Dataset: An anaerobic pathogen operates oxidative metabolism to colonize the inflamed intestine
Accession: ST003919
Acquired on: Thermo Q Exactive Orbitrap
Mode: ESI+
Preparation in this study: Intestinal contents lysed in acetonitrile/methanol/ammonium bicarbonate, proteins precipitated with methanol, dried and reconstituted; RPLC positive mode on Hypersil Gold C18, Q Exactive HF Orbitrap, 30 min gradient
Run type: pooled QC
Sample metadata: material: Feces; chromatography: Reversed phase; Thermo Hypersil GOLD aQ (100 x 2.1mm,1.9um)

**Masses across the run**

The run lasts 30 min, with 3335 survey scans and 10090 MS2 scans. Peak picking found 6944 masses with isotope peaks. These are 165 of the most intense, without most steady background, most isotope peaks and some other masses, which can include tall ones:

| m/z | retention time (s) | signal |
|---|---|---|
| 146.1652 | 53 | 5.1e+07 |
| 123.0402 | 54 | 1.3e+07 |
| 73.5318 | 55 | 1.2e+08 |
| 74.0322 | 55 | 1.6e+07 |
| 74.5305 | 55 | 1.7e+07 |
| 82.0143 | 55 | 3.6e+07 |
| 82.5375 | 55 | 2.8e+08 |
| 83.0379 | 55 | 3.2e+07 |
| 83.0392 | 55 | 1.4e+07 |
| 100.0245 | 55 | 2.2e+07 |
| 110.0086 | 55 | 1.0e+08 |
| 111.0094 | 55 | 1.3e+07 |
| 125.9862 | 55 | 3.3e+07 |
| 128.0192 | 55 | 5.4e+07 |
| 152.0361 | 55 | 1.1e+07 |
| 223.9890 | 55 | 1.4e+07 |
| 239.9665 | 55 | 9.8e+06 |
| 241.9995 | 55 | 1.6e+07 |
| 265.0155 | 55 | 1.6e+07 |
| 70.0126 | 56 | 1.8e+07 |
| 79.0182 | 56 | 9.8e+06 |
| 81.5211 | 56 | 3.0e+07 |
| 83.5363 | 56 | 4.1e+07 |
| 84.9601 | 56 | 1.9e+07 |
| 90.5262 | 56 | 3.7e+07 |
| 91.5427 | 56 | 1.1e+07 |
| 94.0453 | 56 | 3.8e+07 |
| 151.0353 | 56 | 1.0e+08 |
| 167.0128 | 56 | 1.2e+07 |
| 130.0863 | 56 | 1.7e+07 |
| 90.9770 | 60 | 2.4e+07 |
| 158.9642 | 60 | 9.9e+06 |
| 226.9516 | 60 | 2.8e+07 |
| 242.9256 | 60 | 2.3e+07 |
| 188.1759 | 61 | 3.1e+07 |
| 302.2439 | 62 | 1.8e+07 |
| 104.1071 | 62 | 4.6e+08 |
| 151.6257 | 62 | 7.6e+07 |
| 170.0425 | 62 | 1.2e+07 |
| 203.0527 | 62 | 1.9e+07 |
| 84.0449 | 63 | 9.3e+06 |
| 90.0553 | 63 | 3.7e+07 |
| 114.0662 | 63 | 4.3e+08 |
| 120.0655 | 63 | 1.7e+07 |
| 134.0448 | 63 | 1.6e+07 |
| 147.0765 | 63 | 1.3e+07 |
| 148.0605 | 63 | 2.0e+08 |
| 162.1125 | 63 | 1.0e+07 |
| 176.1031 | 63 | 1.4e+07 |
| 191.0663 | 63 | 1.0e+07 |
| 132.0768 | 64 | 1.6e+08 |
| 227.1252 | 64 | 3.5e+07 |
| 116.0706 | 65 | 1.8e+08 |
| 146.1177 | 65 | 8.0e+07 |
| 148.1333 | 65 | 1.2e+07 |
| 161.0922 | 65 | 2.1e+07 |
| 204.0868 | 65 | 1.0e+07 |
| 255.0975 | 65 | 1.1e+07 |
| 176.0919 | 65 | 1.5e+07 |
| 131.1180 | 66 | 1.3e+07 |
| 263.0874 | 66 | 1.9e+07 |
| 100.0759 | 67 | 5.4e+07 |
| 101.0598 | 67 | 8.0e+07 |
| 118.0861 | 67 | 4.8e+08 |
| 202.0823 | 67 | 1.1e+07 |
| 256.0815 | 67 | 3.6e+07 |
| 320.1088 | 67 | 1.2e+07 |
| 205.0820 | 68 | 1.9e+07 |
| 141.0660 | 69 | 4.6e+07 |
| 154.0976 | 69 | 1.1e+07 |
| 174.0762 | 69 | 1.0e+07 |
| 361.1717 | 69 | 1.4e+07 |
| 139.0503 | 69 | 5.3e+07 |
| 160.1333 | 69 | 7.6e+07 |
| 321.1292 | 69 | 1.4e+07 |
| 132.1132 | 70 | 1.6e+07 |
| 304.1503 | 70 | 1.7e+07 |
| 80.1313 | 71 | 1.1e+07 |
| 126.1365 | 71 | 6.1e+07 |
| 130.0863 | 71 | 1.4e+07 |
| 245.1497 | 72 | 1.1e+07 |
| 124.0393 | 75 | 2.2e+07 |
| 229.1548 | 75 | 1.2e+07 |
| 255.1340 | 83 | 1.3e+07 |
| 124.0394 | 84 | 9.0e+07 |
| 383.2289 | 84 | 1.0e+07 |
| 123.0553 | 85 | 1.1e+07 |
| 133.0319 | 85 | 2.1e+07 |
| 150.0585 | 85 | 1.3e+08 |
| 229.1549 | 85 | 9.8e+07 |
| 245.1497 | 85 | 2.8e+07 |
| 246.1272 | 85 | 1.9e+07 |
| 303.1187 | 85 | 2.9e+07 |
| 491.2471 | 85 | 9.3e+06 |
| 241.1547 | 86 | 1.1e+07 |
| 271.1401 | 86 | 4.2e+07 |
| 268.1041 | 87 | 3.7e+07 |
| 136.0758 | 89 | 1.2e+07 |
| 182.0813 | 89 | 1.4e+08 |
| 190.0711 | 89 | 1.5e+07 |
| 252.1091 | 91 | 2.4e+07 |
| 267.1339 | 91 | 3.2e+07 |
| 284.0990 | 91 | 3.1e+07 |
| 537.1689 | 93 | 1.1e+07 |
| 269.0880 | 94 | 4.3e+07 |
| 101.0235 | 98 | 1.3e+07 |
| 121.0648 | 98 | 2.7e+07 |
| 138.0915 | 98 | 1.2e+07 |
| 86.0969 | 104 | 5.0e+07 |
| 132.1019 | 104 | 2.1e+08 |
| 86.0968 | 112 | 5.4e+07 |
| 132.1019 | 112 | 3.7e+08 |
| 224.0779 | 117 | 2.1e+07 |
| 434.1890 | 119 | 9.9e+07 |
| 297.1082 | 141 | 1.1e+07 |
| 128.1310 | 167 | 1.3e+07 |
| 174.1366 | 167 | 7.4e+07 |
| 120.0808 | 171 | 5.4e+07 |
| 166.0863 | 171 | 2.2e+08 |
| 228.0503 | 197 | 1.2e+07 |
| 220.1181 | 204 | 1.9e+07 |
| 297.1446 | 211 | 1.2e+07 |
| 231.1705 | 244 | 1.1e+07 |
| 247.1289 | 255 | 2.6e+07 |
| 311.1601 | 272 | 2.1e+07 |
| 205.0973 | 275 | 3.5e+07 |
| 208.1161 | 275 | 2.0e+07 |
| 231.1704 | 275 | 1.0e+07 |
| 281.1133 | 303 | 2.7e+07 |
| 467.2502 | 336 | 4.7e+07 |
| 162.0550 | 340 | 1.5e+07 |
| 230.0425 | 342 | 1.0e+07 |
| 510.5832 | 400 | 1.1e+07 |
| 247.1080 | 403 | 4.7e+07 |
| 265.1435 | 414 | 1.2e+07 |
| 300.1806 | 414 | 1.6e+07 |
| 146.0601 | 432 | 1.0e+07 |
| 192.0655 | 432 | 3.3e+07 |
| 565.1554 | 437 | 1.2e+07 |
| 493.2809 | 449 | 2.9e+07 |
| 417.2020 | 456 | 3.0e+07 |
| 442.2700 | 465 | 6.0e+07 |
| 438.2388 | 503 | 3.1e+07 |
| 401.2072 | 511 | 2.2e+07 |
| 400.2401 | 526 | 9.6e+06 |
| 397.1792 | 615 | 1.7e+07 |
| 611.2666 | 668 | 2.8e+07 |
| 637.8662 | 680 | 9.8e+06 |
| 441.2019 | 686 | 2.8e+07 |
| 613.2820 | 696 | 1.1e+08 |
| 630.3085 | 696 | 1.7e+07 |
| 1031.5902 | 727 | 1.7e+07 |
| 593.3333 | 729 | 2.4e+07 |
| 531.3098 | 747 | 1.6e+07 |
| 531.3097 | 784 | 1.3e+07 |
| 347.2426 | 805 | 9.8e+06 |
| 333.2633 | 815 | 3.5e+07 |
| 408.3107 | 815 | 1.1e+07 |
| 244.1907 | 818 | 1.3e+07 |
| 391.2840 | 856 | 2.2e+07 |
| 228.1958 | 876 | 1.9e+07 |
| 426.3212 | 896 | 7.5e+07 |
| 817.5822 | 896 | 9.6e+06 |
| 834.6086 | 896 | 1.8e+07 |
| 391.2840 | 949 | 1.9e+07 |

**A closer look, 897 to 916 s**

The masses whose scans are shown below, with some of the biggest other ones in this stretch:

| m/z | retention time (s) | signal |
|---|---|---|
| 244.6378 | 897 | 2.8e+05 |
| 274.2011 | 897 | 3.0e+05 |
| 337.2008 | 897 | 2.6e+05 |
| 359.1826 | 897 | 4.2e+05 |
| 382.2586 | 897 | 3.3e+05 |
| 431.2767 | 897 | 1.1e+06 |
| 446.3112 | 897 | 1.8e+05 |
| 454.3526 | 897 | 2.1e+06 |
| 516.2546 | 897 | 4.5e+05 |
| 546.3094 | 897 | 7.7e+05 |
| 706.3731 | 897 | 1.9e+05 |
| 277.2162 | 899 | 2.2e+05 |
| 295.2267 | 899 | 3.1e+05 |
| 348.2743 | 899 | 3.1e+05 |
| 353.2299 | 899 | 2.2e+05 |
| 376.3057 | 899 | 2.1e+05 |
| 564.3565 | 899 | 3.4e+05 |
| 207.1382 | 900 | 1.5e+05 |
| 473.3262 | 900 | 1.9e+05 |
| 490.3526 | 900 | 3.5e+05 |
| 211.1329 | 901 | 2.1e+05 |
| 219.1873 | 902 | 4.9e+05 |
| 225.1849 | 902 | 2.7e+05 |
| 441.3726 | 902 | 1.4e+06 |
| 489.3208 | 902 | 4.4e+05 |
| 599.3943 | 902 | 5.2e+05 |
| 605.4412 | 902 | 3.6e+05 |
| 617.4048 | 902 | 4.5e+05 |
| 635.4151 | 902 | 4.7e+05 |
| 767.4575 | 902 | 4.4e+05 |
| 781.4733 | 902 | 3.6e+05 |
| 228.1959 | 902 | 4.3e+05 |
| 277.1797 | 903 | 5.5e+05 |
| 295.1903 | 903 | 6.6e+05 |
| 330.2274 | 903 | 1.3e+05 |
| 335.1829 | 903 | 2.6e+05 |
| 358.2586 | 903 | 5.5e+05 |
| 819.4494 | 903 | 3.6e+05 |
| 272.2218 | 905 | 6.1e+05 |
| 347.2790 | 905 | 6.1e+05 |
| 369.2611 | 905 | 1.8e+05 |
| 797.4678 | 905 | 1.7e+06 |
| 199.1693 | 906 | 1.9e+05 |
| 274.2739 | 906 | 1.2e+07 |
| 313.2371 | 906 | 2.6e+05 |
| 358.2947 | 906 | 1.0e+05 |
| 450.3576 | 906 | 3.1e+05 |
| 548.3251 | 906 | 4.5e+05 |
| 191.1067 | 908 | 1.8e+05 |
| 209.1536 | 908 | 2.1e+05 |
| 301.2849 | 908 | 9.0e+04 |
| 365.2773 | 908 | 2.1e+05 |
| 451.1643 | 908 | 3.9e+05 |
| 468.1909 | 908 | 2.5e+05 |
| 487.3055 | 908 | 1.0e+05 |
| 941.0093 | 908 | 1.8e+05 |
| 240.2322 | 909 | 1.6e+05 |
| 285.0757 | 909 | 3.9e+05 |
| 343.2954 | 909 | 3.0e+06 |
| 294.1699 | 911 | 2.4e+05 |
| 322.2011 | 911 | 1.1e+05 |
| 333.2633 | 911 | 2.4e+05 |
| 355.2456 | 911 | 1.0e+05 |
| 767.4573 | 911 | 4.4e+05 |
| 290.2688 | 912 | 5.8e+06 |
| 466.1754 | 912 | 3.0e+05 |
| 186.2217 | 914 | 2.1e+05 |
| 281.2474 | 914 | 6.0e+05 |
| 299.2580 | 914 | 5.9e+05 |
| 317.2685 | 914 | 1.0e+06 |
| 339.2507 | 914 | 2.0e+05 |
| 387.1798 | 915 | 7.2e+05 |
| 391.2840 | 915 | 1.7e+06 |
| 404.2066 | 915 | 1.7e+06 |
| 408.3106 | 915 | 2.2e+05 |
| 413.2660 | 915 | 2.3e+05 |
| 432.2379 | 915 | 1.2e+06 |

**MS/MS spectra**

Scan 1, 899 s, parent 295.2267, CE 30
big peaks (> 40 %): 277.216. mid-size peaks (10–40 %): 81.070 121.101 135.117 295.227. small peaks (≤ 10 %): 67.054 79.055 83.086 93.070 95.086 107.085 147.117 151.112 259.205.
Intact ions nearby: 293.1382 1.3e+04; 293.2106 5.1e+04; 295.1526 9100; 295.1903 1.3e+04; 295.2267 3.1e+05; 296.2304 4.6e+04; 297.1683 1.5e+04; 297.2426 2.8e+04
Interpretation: Composition C18H31O3+; not identified further.
Peak formulas, by exact mass: m/z 67.054 C5H7+; m/z 79.055 C6H7+; m/z 81.070 C6H9+; m/z 83.086 C6H11+; m/z 93.070 C7H9+; m/z 95.086 C7H11+; m/z 107.085 C8H11+; m/z 121.101 C9H13+; m/z 135.117 C10H15+; m/z 147.117 C11H15+; m/z 151.112 C10H15O+; m/z 259.205 C18H27O+; m/z 277.216 C18H29O2+; m/z 295.227 C18H31O3+ precursor

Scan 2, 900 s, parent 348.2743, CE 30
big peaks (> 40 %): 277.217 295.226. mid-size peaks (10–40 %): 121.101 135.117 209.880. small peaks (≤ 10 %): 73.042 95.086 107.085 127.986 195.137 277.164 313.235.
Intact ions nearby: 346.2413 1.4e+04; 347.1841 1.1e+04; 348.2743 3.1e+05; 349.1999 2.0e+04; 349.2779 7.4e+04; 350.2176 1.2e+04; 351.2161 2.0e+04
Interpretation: Likely formula C18H34O5 ([M+NH4]+, ion C18H38NO5+).
Peak formulas, by exact mass: m/z 95.086 C7H11+; m/z 107.085 C8H11+; m/z 121.101 C9H13+; m/z 135.117 C10H15+; m/z 277.217 C18H29O2+

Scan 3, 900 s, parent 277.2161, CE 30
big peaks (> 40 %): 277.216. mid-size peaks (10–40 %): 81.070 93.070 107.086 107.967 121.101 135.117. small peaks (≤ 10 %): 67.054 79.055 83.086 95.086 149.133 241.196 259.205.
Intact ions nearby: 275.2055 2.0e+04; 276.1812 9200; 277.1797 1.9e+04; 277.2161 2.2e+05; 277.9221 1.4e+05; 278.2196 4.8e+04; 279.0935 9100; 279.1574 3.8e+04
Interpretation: Elutes with scan 2, whose fragments include this mass, so it may be a piece formed before the scan. Without that clue: Composition C18H29O2+; not identified further. Class: Fatty Acyls.
Peak formulas, by exact mass: m/z 67.054 C5H7+; m/z 79.055 C6H7+; m/z 81.070 C6H9+; m/z 83.086 C6H11+; m/z 93.070 C7H9+; m/z 95.086 C7H11+; m/z 107.086 C8H11+; m/z 121.101 C9H13+; m/z 135.117 C10H15+; m/z 149.133 C11H17+; m/z 241.196 C18H25+; m/z 259.205 C18H27O+; m/z 277.216 C18H29O2+ precursor

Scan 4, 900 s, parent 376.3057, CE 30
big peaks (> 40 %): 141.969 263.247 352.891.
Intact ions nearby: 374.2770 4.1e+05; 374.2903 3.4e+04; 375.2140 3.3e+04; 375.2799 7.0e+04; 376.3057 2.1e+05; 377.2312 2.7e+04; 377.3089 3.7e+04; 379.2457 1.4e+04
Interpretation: Tentative composition C20H42NO5+. This ion alone may not settle the call.

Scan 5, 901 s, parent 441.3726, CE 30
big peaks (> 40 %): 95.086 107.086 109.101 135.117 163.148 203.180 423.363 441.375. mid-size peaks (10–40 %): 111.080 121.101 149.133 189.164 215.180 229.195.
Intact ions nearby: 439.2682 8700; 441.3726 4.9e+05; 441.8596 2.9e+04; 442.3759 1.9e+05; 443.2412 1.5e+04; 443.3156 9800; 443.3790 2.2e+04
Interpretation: Composition C30H49O2+; not identified further.
Peak formulas, by exact mass: m/z 95.086 C7H11+; m/z 107.086 C8H11+; m/z 109.101 C8H13+; m/z 111.080 C7H11O+; m/z 121.101 C9H13+; m/z 135.117 C10H15+; m/z 149.133 C11H17+; m/z 163.148 C12H19+; m/z 189.164 C14H21+; m/z 203.180 C15H23+; m/z 215.180 C16H23+; m/z 229.195 C17H25+; m/z 423.363 C30H47O+; m/z 441.375 C30H49O2+ precursor

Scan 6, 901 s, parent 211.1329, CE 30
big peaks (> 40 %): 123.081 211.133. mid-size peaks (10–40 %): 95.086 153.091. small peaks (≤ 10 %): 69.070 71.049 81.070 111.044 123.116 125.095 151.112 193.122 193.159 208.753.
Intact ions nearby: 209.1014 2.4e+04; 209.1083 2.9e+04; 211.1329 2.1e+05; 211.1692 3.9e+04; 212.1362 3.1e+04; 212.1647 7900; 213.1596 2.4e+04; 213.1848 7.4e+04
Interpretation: Composition C12H19O3+; not identified further.
Peak formulas, by exact mass: m/z 69.070 C5H9+; m/z 71.049 C4H7O+; m/z 81.070 C6H9+; m/z 95.086 C7H11+; m/z 111.044 C6H7O2+; m/z 123.081 C8H11O+; m/z 123.116 C9H15+; m/z 125.095 C8H13O+; m/z 151.112 C10H15O+; m/z 153.091 C9H13O2+; m/z 193.122 C12H17O2+; m/z 211.133 C12H19O3+ precursor

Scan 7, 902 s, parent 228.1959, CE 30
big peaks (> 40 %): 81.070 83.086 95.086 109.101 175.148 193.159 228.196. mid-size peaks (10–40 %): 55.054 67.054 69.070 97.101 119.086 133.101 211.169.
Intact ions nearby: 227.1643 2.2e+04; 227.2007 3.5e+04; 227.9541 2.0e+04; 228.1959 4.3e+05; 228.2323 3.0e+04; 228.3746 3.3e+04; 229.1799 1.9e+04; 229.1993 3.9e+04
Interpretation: Composition C13H26NO2+; not identified further. Class: Fatty Acyls.
Peak formulas, by exact mass: m/z 55.054 C4H7+; m/z 67.054 C5H7+; m/z 69.070 C5H9+; m/z 81.070 C6H9+; m/z 83.086 C6H11+; m/z 95.086 C7H11+; m/z 97.101 C7H13+; m/z 109.101 C8H13+; m/z 119.086 C9H11+; m/z 133.101 C10H13+; m/z 175.148 C13H19+; m/z 193.159 C13H21O+; m/z 211.169 C13H23O2+; m/z 228.196 C13H26NO2+ precursor

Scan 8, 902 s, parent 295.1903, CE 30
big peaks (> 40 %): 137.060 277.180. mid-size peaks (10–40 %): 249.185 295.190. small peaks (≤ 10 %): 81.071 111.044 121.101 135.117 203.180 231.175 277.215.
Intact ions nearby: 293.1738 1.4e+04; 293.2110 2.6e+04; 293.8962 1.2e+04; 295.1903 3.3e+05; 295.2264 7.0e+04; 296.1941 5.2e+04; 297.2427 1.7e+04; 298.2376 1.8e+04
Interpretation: Composition C17H27O4+; not identified further.
Peak formulas, by exact mass: m/z 81.071 C6H9+; m/z 111.044 C6H7O2+; m/z 121.101 C9H13+; m/z 135.117 C10H15+; m/z 137.060 C8H9O2+; m/z 203.180 C15H23+; m/z 231.175 C16H23O+; m/z 249.185 C16H25O2+; m/z 277.180 C17H25O3+; m/z 295.190 C17H27O4+ precursor

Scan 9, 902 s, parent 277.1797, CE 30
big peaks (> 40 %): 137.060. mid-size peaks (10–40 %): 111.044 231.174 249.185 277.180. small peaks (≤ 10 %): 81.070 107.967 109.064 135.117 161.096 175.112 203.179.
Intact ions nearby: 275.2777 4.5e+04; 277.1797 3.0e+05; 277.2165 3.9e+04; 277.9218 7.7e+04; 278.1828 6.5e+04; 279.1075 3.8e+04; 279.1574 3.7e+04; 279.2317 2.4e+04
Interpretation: Comes out with scan 8, whose fragments include this mass, so it may be a piece formed before the scan. From this scan alone: Composition C17H25O3+; not identified further.
Peak formulas, by exact mass: m/z 81.070 C6H9+; m/z 109.064 C7H9O+; m/z 111.044 C6H7O2+; m/z 135.117 C10H15+; m/z 137.060 C8H9O2+; m/z 161.096 C11H13O+; m/z 175.112 C12H15O+; m/z 203.179 C15H23+; m/z 231.174 C16H23O+; m/z 249.185 C16H25O2+; m/z 277.180 C17H25O3+ precursor

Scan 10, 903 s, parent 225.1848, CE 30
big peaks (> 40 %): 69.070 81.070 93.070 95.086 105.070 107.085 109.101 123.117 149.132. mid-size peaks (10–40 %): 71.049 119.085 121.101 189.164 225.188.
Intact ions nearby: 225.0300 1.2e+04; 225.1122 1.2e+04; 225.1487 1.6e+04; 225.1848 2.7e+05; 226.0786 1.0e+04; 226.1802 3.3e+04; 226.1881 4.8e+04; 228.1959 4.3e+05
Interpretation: Composition C14H25O2+; not identified further.
Peak formulas, by exact mass: m/z 69.070 C5H9+; m/z 71.049 C4H7O+; m/z 81.070 C6H9+; m/z 93.070 C7H9+; m/z 95.086 C7H11+; m/z 105.070 C8H9+; m/z 107.085 C8H11+; m/z 109.101 C8H13+; m/z 119.085 C9H11+; m/z 121.101 C9H13+; m/z 123.117 C9H15+; m/z 149.132 C11H17+; m/z 189.164 C14H21+

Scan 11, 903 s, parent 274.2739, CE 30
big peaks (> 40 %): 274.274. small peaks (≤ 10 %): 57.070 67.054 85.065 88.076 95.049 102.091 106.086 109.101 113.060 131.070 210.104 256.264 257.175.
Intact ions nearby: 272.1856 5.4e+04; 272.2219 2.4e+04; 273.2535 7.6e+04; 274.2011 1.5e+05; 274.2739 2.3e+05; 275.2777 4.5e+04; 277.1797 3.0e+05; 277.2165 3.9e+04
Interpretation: Composition C16H36NO2+; not identified further.
Peak formulas, by exact mass: m/z 57.070 C4H9+; m/z 67.054 C5H7+; m/z 85.065 C5H9O+; m/z 109.101 C8H13+; m/z 256.264 C16H34NO+; m/z 274.274 C16H36NO2+ precursor

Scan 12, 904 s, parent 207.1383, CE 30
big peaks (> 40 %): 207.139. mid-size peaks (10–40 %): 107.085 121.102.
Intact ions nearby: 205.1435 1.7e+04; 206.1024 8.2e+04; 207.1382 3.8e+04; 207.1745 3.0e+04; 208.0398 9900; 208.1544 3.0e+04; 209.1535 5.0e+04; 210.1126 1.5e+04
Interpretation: Composition C13H19O2+; not identified further. A better scan would help confirm this.
Peak formulas, by exact mass: m/z 107.085 C8H11+; m/z 121.102 C9H13+; m/z 207.139 C13H19O2+ precursor
Possible structures for C13H18O2 [M+H]+ (probability): CC1=CC2=CCC(C)(C)C2(O)CC(=O)C1 (0.08); 2,2,4-trimethyl-3-[(E)-3-oxobut-1-enyl]cyclohex-3-en-1-one, CC(=O)C=CC1=C(C)CCC(=O)C1(C)C (0.05); 2-oxo-4-(2,6,6-trimethylcyclohexen-1-yl)but-3-enal, CC1=C(C=CC(=O)C=O)C(C)(C)CCC1 (0.04); something else (0.83)

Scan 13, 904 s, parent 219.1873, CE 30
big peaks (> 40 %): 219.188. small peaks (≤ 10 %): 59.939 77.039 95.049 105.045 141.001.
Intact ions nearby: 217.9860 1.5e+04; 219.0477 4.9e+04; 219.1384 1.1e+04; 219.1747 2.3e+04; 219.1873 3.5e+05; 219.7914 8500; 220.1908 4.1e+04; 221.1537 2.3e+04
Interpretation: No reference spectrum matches. Formula: undetermined. Low-mass fragments fit 105.045 C6H5N2+, 77.039 C6H5+.

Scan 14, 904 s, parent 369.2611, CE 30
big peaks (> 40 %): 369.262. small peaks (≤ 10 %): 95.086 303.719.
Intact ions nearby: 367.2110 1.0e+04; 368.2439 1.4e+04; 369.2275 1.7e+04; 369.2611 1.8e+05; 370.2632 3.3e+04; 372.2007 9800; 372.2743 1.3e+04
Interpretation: Likely formula C19H38O5 ([M+Na]+, ion C19H38NaO5+). Class: Fatty Acyls. This ion alone may not settle the call.
Peak formulas, by exact mass: m/z 95.086 C7H11+; m/z 369.262 C19H38NaO5+ precursor

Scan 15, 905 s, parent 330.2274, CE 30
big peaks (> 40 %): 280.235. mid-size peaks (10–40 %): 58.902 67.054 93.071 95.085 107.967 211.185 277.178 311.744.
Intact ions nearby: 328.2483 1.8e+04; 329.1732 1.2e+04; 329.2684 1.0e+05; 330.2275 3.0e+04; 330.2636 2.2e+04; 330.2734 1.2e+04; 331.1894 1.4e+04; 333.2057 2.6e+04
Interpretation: Tentative composition C17H32NO5+. Some main peaks are unassigned, so the spectrum may be mixed. The spectrum may be mixed.

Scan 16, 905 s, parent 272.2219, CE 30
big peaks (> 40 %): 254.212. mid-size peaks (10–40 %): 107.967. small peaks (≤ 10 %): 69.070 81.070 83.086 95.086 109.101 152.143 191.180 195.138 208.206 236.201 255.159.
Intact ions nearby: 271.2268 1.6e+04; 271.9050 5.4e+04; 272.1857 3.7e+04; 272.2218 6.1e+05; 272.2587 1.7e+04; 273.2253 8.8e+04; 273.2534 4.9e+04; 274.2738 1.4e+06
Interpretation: Likely formula C15H29NO3 ([M+H]+, ion C15H30NO3+).
Peak formulas, by exact mass: m/z 69.070 C5H9+; m/z 81.070 C6H9+; m/z 83.086 C6H11+; m/z 95.086 C7H11+; m/z 109.101 C8H13+; m/z 152.143 C10H18N+; m/z 191.180 C14H23+; m/z 195.138 C12H19O2+; m/z 208.206 C14H26N+; m/z 236.201 C15H26NO+; m/z 254.212 C15H28NO2+
Possible structures for C15H29NO3 [M+H]+ (probability): 15-amino-15-oxopentadecanoic acid, NC(=O)CCCCCCCCCCCCCC(=O)O (in silico) (0.16); something else (0.84)

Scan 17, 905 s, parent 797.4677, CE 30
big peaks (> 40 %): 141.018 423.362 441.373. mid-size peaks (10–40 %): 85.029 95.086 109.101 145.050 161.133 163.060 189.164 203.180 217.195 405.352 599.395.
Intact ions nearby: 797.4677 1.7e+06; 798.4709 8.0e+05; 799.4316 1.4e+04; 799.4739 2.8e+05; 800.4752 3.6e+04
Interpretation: Tentatively Soyasaponin III, CC1(C)CC(O)C2(C)CCC3(C)C(=CCC4C5(C)CCC(OC6OC(C(=O)O)C(O)C(O)C6OC6OC(CO)C(O)C(O)C6O)C(C)(CO)C5CCC43C)C2C1 or a related isomer (C42H68O14, [M+H]+).
Peak formulas, by exact mass: m/z 85.029 C4H5O2+; m/z 95.086 C7H11+; m/z 109.101 C8H13+; m/z 141.018 C6H5O4+; m/z 145.050 C6H9O4+; m/z 161.133 C12H17+; m/z 163.060 C6H11O5+; m/z 189.164 C14H21+; m/z 203.180 C15H23+; m/z 217.195 C16H25+; m/z 405.352 C30H45+; m/z 423.362 C30H47O+; m/z 441.373 C30H49O2+; m/z 599.395 C36H55O7+
Possible structures for C42H68O14 [M+H]+ (probability): Soyasaponin III, CC1(C)CC(O)C2(C)CCC3(C)C(=CCC4C5(C)CCC(OC6OC(C(=O)O)C(O)C(O)C6OC6OC(CO)C(O)C(O)C6O)C(C)(CO)C5CCC43C)C2C1 (0.29); something else (0.71)

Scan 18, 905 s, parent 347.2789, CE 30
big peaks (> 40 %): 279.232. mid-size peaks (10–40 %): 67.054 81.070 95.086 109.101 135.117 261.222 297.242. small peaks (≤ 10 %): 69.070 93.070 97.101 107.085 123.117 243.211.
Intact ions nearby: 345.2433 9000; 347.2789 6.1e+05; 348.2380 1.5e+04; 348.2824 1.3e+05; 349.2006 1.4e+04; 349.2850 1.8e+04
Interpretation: Appears at about the same time as scan 14, and the two masses fit one molecule, C19H38O5, as [M+Na]+ there and [M+H]+ here. So this ion is probably C19H39O5+.
Peak formulas, by exact mass: m/z 67.054 C5H7+; m/z 69.070 C5H9+; m/z 81.070 C6H9+; m/z 93.070 C7H9+; m/z 95.086 C7H11+; m/z 97.101 C7H13+; m/z 107.085 C8H11+; m/z 109.101 C8H13+; m/z 123.117 C9H15+; m/z 135.117 C10H15+; m/z 243.211 C18H27+; m/z 261.222 C18H29O+; m/z 279.232 C18H31O2+; m/z 297.242 C18H33O3+
Possible structures for C19H38O5 [M+H]+ (probability): 9,18-dihydroxy-10-methoxyoctadecanoic acid, COC(CCCCCCCCO)C(O)CCCCCCCC(=O)O (0.05); 10,18-dihydroxy-9-methoxyoctadecanoic acid, COC(CCCCCCCC(=O)O)C(O)CCCCCCCCO (0.05); methyl 9,10,18-trihydroxyoctadecanoate, COC(=O)CCCCCCCC(O)C(O)CCCCCCCCO (0.03); something else (0.87)

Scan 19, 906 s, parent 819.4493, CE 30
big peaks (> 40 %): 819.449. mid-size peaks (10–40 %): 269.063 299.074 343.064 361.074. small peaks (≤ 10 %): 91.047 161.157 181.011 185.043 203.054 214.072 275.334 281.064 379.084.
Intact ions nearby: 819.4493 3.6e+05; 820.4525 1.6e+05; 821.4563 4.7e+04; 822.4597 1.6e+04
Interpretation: Appears at about the same time as scan 17, and together they fit one molecule, C42H68O14, as [M+H]+ there and [M+Na]+ here. That would make the ion C42H68NaO14+.
Peak formulas, by exact mass: m/z 181.011 C6H6NaO5+; m/z 185.043 C6H10NaO5+; m/z 269.063 C10H14NaO7+; m/z 281.064 C11H14NaO7+; m/z 299.074 C11H16NaO8+; m/z 343.064 C12H16NaO10+; m/z 361.074 C12H18NaO11+; m/z 379.084 C12H20NaO12+; m/z 819.449 C42H68NaO14+ precursor
Possible structures for C42H68O14 [M+Na]+ (probability): Soyasaponin III, CC1(C)CC(O)C2(C)CCC3(C)C(=CCC4C5(C)CCC(OC6OC(C(=O)O)C(O)C(O)C6OC6OC(CO)C(O)C(O)C6O)C(C)(CO)C5CCC43C)C2C1 (0.47); CC1(C)CCC2(CO)C(O)CC3(C)C(=CCC4C5(C)CCC(OC6OC(C(=O)O)C(O)C(O)C6OC6OC(CO)C(O)C(O)C6O)C(C)(C)C5CCC43C)C2C1 (0.05); CC1(C)CCC2(C(=O)O)CCC3(C)C(CCC4C5(C)CCCC(C)(OC6OC(C(=O)O)C(O)C(O)C6OC6OC(CO)C(O)C(O)C6O)C5CCC43C)C2(C)C1 (0.04); something else (0.44)

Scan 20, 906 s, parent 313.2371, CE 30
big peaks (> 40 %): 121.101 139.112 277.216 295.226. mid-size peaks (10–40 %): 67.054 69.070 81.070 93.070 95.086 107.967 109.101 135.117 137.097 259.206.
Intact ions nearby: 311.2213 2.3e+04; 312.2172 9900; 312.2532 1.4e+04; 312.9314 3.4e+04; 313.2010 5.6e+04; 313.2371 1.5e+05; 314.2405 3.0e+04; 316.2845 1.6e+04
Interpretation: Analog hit: FA 18:2;O3 | [M+H-H2O]+ | delta +2.0157 | +H2. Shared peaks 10, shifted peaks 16. That gives C18H33O4+. The link is tentative.
Peak formulas, by exact mass: m/z 67.054 C5H7+; m/z 69.070 C5H9+; m/z 81.070 C6H9+; m/z 93.070 C7H9+; m/z 95.086 C7H11+; m/z 109.101 C8H13+; m/z 121.101 C9H13+; m/z 135.117 C10H15+; m/z 137.097 C9H13O+; m/z 139.112 C9H15O+; m/z 259.206 C18H27O+; m/z 277.216 C18H29O2+; m/z 295.226 C18H31O3+

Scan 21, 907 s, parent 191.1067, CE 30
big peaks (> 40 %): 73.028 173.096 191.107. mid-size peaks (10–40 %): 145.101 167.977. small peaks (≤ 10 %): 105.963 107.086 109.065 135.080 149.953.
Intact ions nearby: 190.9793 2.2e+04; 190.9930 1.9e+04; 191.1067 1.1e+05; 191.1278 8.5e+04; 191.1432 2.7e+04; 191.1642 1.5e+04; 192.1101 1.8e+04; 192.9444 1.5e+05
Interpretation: Composition C12H15O2+; not identified further.
Peak formulas, by exact mass: m/z 73.028 C3H5O2+; m/z 107.086 C8H11+; m/z 109.065 C7H9O+; m/z 135.080 C9H11O+; m/z 145.101 C11H13+; m/z 173.096 C12H13O+; m/z 191.107 C12H15O2+ precursor
Possible structures for C12H14O2 [M+H]+ (probability): Butylphthalide, CCCCC1OC(=O)c2ccccc21 (0.39); 6,7-dimethyl-4a,5,8,8a-tetrahydronaphthalene-1,4-dione, CC1=C(C)CC2C(=O)C=CC(=O)C2C1 (0.09); 3-butan-2-yl-3H-2-benzofuran-1-one, CCC(C)C1OC(=O)c2ccccc21 (0.07); something else (0.45)

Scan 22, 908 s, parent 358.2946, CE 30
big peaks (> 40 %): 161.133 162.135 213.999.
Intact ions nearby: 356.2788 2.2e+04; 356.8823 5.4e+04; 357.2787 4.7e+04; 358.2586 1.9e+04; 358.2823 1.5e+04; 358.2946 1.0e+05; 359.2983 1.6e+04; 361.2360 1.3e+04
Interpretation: Tentative composition C20H40NO4+. A better scan would help confirm this.

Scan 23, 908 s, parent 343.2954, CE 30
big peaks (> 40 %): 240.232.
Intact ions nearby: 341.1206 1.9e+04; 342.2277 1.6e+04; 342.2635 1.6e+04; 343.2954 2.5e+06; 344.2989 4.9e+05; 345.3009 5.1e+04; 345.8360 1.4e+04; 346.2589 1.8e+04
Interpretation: Composition C19H39N2O3+; not identified further. Class: Carboxylic acids and derivatives.
Peak formulas, by exact mass: m/z 240.232 C15H30NO+

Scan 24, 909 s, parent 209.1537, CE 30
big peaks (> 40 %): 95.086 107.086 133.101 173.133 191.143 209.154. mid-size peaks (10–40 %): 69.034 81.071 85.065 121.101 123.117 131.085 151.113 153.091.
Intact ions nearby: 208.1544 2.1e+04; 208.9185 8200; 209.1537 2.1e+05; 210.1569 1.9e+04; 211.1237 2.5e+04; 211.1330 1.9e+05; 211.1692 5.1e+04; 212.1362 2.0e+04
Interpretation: Composition C13H21O2+; not identified further.
Peak formulas, by exact mass: m/z 69.034 C4H5O+; m/z 81.071 C6H9+; m/z 85.065 C5H9O+; m/z 95.086 C7H11+; m/z 107.086 C8H11+; m/z 121.101 C9H13+; m/z 123.117 C9H15+; m/z 131.085 C10H11+; m/z 133.101 C10H13+; m/z 151.113 C10H15O+; m/z 153.091 C9H13O2+; m/z 173.133 C13H17+; m/z 191.143 C13H19O+; m/z 209.154 C13H21O2+ precursor

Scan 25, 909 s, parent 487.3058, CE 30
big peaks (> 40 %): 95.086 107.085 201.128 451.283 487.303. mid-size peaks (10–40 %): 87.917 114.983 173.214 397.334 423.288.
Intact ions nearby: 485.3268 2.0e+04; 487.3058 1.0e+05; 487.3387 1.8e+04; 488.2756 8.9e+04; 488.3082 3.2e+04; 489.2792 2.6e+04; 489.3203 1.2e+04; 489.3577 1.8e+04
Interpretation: Tentative composition C29H43O6+.
Peak formulas, by exact mass: m/z 95.086 C7H11+; m/z 107.085 C8H11+; m/z 201.128 C14H17O+; m/z 423.288 C28H39O3+; m/z 451.283 C29H39O4+; m/z 487.303 C29H43O6+ precursor
Possible structures for C29H42O6 [M+H]+ (probability): C=C(CCC(C)C1CCC2C3C(=O)CC4C(C)C(O)CCC4(C)C3C(=O)C(=O)C12C)C(C)C(=O)O (0.14); CC1CCC23CCC4(C)C5(C)CC(O)C6C(C)C(O)C(=O)CC6(C)C5C5OC5C4(OC2=O)C3C1C (0.06); something else (0.80)

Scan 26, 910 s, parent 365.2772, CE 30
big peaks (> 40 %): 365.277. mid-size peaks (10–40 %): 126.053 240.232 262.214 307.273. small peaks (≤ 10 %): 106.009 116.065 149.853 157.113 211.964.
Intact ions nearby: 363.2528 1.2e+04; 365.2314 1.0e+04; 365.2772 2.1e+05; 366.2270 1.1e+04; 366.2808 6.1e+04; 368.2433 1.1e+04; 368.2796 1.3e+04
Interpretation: [M+Na]+ of C19H38N2O3: Lauramidopropyl betaine, CCCCCCCCCCCC(=O)NCCC[N+](C)(C)CC(=O)[O-], or an isomer much like it. Class: Carboxylic acids and derivatives.
Peak formulas, by exact mass: m/z 126.053 C4H9NNaO2+; m/z 240.232 C15H30NO+; m/z 262.214 C15H29NNaO+; m/z 307.273 C17H36N2NaO+; m/z 365.277 C19H38N2NaO3+ precursor

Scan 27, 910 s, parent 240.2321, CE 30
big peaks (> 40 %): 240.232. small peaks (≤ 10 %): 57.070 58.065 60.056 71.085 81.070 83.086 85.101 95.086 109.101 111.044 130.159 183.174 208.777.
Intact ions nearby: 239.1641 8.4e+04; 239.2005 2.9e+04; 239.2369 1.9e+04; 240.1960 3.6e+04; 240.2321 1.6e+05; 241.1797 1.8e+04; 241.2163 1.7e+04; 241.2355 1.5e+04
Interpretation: Appears at about the same time as scan 26, whose fragments include this mass, so it may be a piece formed before the scan. Without that clue: Composition C15H30NO+; not identified further. Possibly formed in the source.
Peak formulas, by exact mass: m/z 57.070 C4H9+; m/z 58.065 C3H8N+; m/z 71.085 C5H11+; m/z 81.070 C6H9+; m/z 83.086 C6H11+; m/z 85.101 C6H13+; m/z 95.086 C7H11+; m/z 109.101 C8H13+; m/z 130.159 C8H20N+; m/z 183.174 C12H23O+; m/z 240.232 C15H30NO+ precursor

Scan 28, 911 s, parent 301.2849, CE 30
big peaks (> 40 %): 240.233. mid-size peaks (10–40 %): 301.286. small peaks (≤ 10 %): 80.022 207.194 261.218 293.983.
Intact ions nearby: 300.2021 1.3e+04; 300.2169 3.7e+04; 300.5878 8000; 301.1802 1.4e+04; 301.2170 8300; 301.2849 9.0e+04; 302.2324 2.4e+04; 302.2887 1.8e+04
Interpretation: Likely formula C17H36N2O2 ([M+H]+, ion C17H37N2O2+).
Peak formulas, by exact mass: m/z 240.233 C15H30NO+; m/z 301.286 C17H37N2O2+ precursor
Possible structures for C17H36N2O2 [M+H]+ (probability): lauramidopropyl dimethylamine oxide, CCCCCCCCCCCC(=O)NCCC[N+](C)(C)[O-] (0.48); N-[2-(2-hydroxyethylamino)ethyl]tridecanamide, CCCCCCCCCCCCC(=O)NCCNCCO (0.04); something else (0.48)

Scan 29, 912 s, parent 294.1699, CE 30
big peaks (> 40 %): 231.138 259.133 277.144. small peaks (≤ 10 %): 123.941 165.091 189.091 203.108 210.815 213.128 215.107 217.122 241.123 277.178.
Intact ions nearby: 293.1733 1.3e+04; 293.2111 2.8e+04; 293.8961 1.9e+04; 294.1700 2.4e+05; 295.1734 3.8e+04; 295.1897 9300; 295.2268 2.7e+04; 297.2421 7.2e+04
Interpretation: Likely formula C16H20O4 ([M+NH4]+, ion C16H24NO4+).
Peak formulas, by exact mass: m/z 165.091 C10H13O2+; m/z 189.091 C12H13O2+; m/z 213.128 C15H17O+; m/z 215.107 C14H15O2+; m/z 217.122 C14H17O2+; m/z 231.138 C15H19O2+; m/z 241.123 C16H17O2+; m/z 259.133 C16H19O3+; m/z 277.144 C16H21O4+
Possible structures for C16H20O4 [M+NH4]+ (probability): CC1=C(C)C(=O)C(CCC2(C)CCC(=O)O2)=C(C)C1=O (0.24); CC(=CCC1=C(C)C(=O)C(C)=C(C)C1=O)CCC(=O)O (0.16); something else (0.60)

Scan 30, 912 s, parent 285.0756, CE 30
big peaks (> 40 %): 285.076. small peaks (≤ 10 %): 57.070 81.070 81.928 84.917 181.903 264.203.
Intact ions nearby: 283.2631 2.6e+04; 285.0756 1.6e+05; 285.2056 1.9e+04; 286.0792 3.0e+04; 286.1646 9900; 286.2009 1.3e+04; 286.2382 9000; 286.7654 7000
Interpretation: Composition C16H13O5+; not identified further. A better scan would help confirm this.

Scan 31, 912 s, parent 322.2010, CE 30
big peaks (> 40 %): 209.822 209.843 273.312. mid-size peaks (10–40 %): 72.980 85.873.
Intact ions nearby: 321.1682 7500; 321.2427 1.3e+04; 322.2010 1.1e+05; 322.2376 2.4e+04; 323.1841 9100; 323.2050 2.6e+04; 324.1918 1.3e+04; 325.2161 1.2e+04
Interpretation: Tentative composition C18H28NO4+. Some main peaks are unassigned, so the spectrum may be mixed.

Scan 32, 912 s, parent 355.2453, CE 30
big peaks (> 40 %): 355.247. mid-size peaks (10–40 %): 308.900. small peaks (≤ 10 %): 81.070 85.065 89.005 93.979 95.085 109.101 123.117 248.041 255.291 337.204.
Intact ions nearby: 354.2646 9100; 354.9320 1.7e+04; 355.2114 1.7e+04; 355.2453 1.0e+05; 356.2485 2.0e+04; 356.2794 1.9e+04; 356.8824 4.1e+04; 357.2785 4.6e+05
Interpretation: Composition C18H36NaO5+; not identified further. This ion alone may not settle the call.

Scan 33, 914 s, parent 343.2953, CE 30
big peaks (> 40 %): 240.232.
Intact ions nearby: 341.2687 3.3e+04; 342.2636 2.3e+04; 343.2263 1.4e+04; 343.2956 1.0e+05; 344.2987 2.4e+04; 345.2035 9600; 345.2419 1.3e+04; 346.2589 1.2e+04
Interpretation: Elutes with scan 26, and the two masses fit one molecule, C19H38N2O3, as [M+Na]+ there and [M+H]+ here. So this ion is probably C19H39N2O3+.
Peak formulas, by exact mass: m/z 240.232 C15H30NO+

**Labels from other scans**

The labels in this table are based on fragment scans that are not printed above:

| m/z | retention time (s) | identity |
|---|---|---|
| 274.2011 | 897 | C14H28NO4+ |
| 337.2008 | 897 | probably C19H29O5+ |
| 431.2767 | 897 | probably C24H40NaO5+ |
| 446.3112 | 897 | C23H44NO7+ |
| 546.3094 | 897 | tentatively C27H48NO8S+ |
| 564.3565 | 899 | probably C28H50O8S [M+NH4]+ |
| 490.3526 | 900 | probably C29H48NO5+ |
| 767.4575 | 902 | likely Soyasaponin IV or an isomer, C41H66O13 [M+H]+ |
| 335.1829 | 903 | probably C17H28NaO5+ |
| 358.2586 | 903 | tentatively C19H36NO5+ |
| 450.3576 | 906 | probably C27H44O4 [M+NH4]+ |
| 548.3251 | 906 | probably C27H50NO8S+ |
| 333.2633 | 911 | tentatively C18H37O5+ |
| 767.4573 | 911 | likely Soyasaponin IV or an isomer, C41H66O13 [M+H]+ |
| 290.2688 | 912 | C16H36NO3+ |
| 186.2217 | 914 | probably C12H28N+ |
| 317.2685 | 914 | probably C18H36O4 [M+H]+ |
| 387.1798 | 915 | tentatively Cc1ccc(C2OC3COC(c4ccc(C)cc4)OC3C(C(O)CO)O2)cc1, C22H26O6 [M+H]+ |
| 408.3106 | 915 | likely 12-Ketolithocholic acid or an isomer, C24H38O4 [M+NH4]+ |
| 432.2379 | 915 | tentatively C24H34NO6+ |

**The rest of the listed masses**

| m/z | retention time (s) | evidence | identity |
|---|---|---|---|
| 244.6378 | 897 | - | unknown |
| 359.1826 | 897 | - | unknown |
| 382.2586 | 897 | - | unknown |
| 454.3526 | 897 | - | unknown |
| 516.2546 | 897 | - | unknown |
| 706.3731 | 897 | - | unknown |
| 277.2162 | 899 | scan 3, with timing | C18H29O2+, probably an in-source fragment of the molecule that gives 348.2743 (C18H34O5) |
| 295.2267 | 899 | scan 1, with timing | probably [M+H-2H2O]+ of the molecule that gives 348.2743 (C18H34O5) |
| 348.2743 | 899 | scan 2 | probably C18H34O5 [M+NH4]+ |
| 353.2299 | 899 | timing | probably [M+Na]+ of the molecule that gives 348.2743 (C18H34O5) |
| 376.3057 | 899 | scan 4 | tentatively C20H42NO5+ |
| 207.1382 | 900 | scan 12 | probably C13H19O2+ |
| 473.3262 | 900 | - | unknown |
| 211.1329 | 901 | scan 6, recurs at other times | C12H19O3+ (perhaps background, or a peak's tail) |
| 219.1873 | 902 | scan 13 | unknown |
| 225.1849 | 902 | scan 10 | C14H25O2+ |
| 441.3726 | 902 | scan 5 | C30H49O2+ |
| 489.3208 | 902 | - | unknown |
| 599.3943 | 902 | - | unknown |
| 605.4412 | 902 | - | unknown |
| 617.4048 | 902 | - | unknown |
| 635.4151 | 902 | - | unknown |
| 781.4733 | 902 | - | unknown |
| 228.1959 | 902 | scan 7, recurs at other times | C13H26NO2+ (perhaps background, or a peak's tail) |
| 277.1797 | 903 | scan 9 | C17H25O3+ |
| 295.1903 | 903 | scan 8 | C17H27O4+ |
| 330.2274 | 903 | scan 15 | tentatively C17H32NO5+ (the spectrum may be mixed) |
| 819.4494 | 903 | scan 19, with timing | probably [M+Na]+ of the molecule that gives 797.4678 (tentatively Soyasaponin III or an isomer) |
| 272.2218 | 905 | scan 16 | probably C15H29NO3 [M+H]+ |
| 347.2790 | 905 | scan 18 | probably C19H38O5 [M+H]+ |
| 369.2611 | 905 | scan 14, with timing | probably [M+Na]+ of the molecule that gives 347.2790 (C19H38O5) |
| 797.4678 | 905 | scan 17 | tentatively Soyasaponin III or an isomer, C42H68O14 [M+H]+ |
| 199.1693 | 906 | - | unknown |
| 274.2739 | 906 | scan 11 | C16H36NO2+ |
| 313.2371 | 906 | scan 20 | C18H33O4+ |
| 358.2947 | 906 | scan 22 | tentatively C20H40NO4+ |
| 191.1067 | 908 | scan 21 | C12H15O2+ |
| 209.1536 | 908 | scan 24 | C13H21O2+ |
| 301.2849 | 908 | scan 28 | probably C17H36N2O2 [M+H]+ |
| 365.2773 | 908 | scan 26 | Lauramidopropyl betaine or an isomer, C19H38N2O3 [M+Na]+, usually a lab contaminant |
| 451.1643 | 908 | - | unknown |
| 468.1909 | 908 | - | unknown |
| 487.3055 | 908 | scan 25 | tentatively C29H43O6+ |
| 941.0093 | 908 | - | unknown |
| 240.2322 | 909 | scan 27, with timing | C15H30NO+, probably an in-source fragment of the molecule that gives 365.2773 (Lauramidopropyl betaine or an isomer), usually a lab contaminant |
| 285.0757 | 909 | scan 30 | probably C16H13O5+ |
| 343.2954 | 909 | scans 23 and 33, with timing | probably [M+H]+ of the molecule that gives 365.2773 (Lauramidopropyl betaine or an isomer), usually a lab contaminant |
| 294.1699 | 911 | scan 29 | probably C16H20O4 [M+NH4]+ |
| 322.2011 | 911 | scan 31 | tentatively C18H28NO4+ (the spectrum may be mixed) |
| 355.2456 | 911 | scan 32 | probably C18H36NaO5+ |
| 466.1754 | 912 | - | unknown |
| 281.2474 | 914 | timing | probably [M+H-2H2O]+ of the molecule that gives 317.2685 (C18H36O4) |
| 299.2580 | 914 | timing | probably [M+H-H2O]+ of the molecule that gives 317.2685 (C18H36O4) |
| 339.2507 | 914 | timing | probably [M+Na]+ of the molecule that gives 317.2685 (C18H36O4) |
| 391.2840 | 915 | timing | probably [M+H]+ of the molecule that gives 408.3106 (likely 12-Ketolithocholic acid or an isomer) |
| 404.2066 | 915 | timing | probably [M+NH4]+ of the molecule that gives 387.1798 (C22H26O6) |
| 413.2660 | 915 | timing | probably [M+Na]+ of the molecule that gives 408.3106 (likely 12-Ketolithocholic acid or an isomer) |

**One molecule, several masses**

- At 899 s, 4 masses probably come from one molecule, C18H34O5: 348.2743 [M+NH4]+, 353.2299 [M+Na]+, 295.2267 [M+H-2H2O]+ and 277.2162 fragment.
- At 905 s, 2 masses probably come from one molecule, tentatively Soyasaponin III or an isomer (C42H68O14): 797.4678 [M+H]+ and 819.4494 [M+Na]+.
- At 905 s, 2 masses probably come from one molecule, C19H38O5: 347.2790 [M+H]+ and 369.2611 [M+Na]+.
- At 908 s, 3 masses probably come from one molecule, Lauramidopropyl betaine or an isomer (C19H38N2O3), usually a lab contaminant: 365.2773 [M+Na]+, 343.2954 [M+H]+ and 240.2322 fragment.
- At 914 s, 4 masses probably come from one molecule, C18H36O4: 317.2685 [M+H]+, 339.2507 [M+Na]+, 299.2580 [M+H-H2O]+ and 281.2474 [M+H-2H2O]+.
- At 915 s, 3 masses probably come from one molecule, likely 12-Ketolithocholic acid or an isomer (C24H38O4): 408.3106 [M+NH4]+, 391.2840 [M+H]+ and 413.2660 [M+Na]+.
- At 915 s, 2 masses probably come from one molecule, tentatively Cc1ccc(C2OC3COC(c4ccc(C)cc4)OC3C(C(O)CO)O2)cc1 (C22H26O6): 387.1798 [M+H]+ and 404.2066 [M+NH4]+.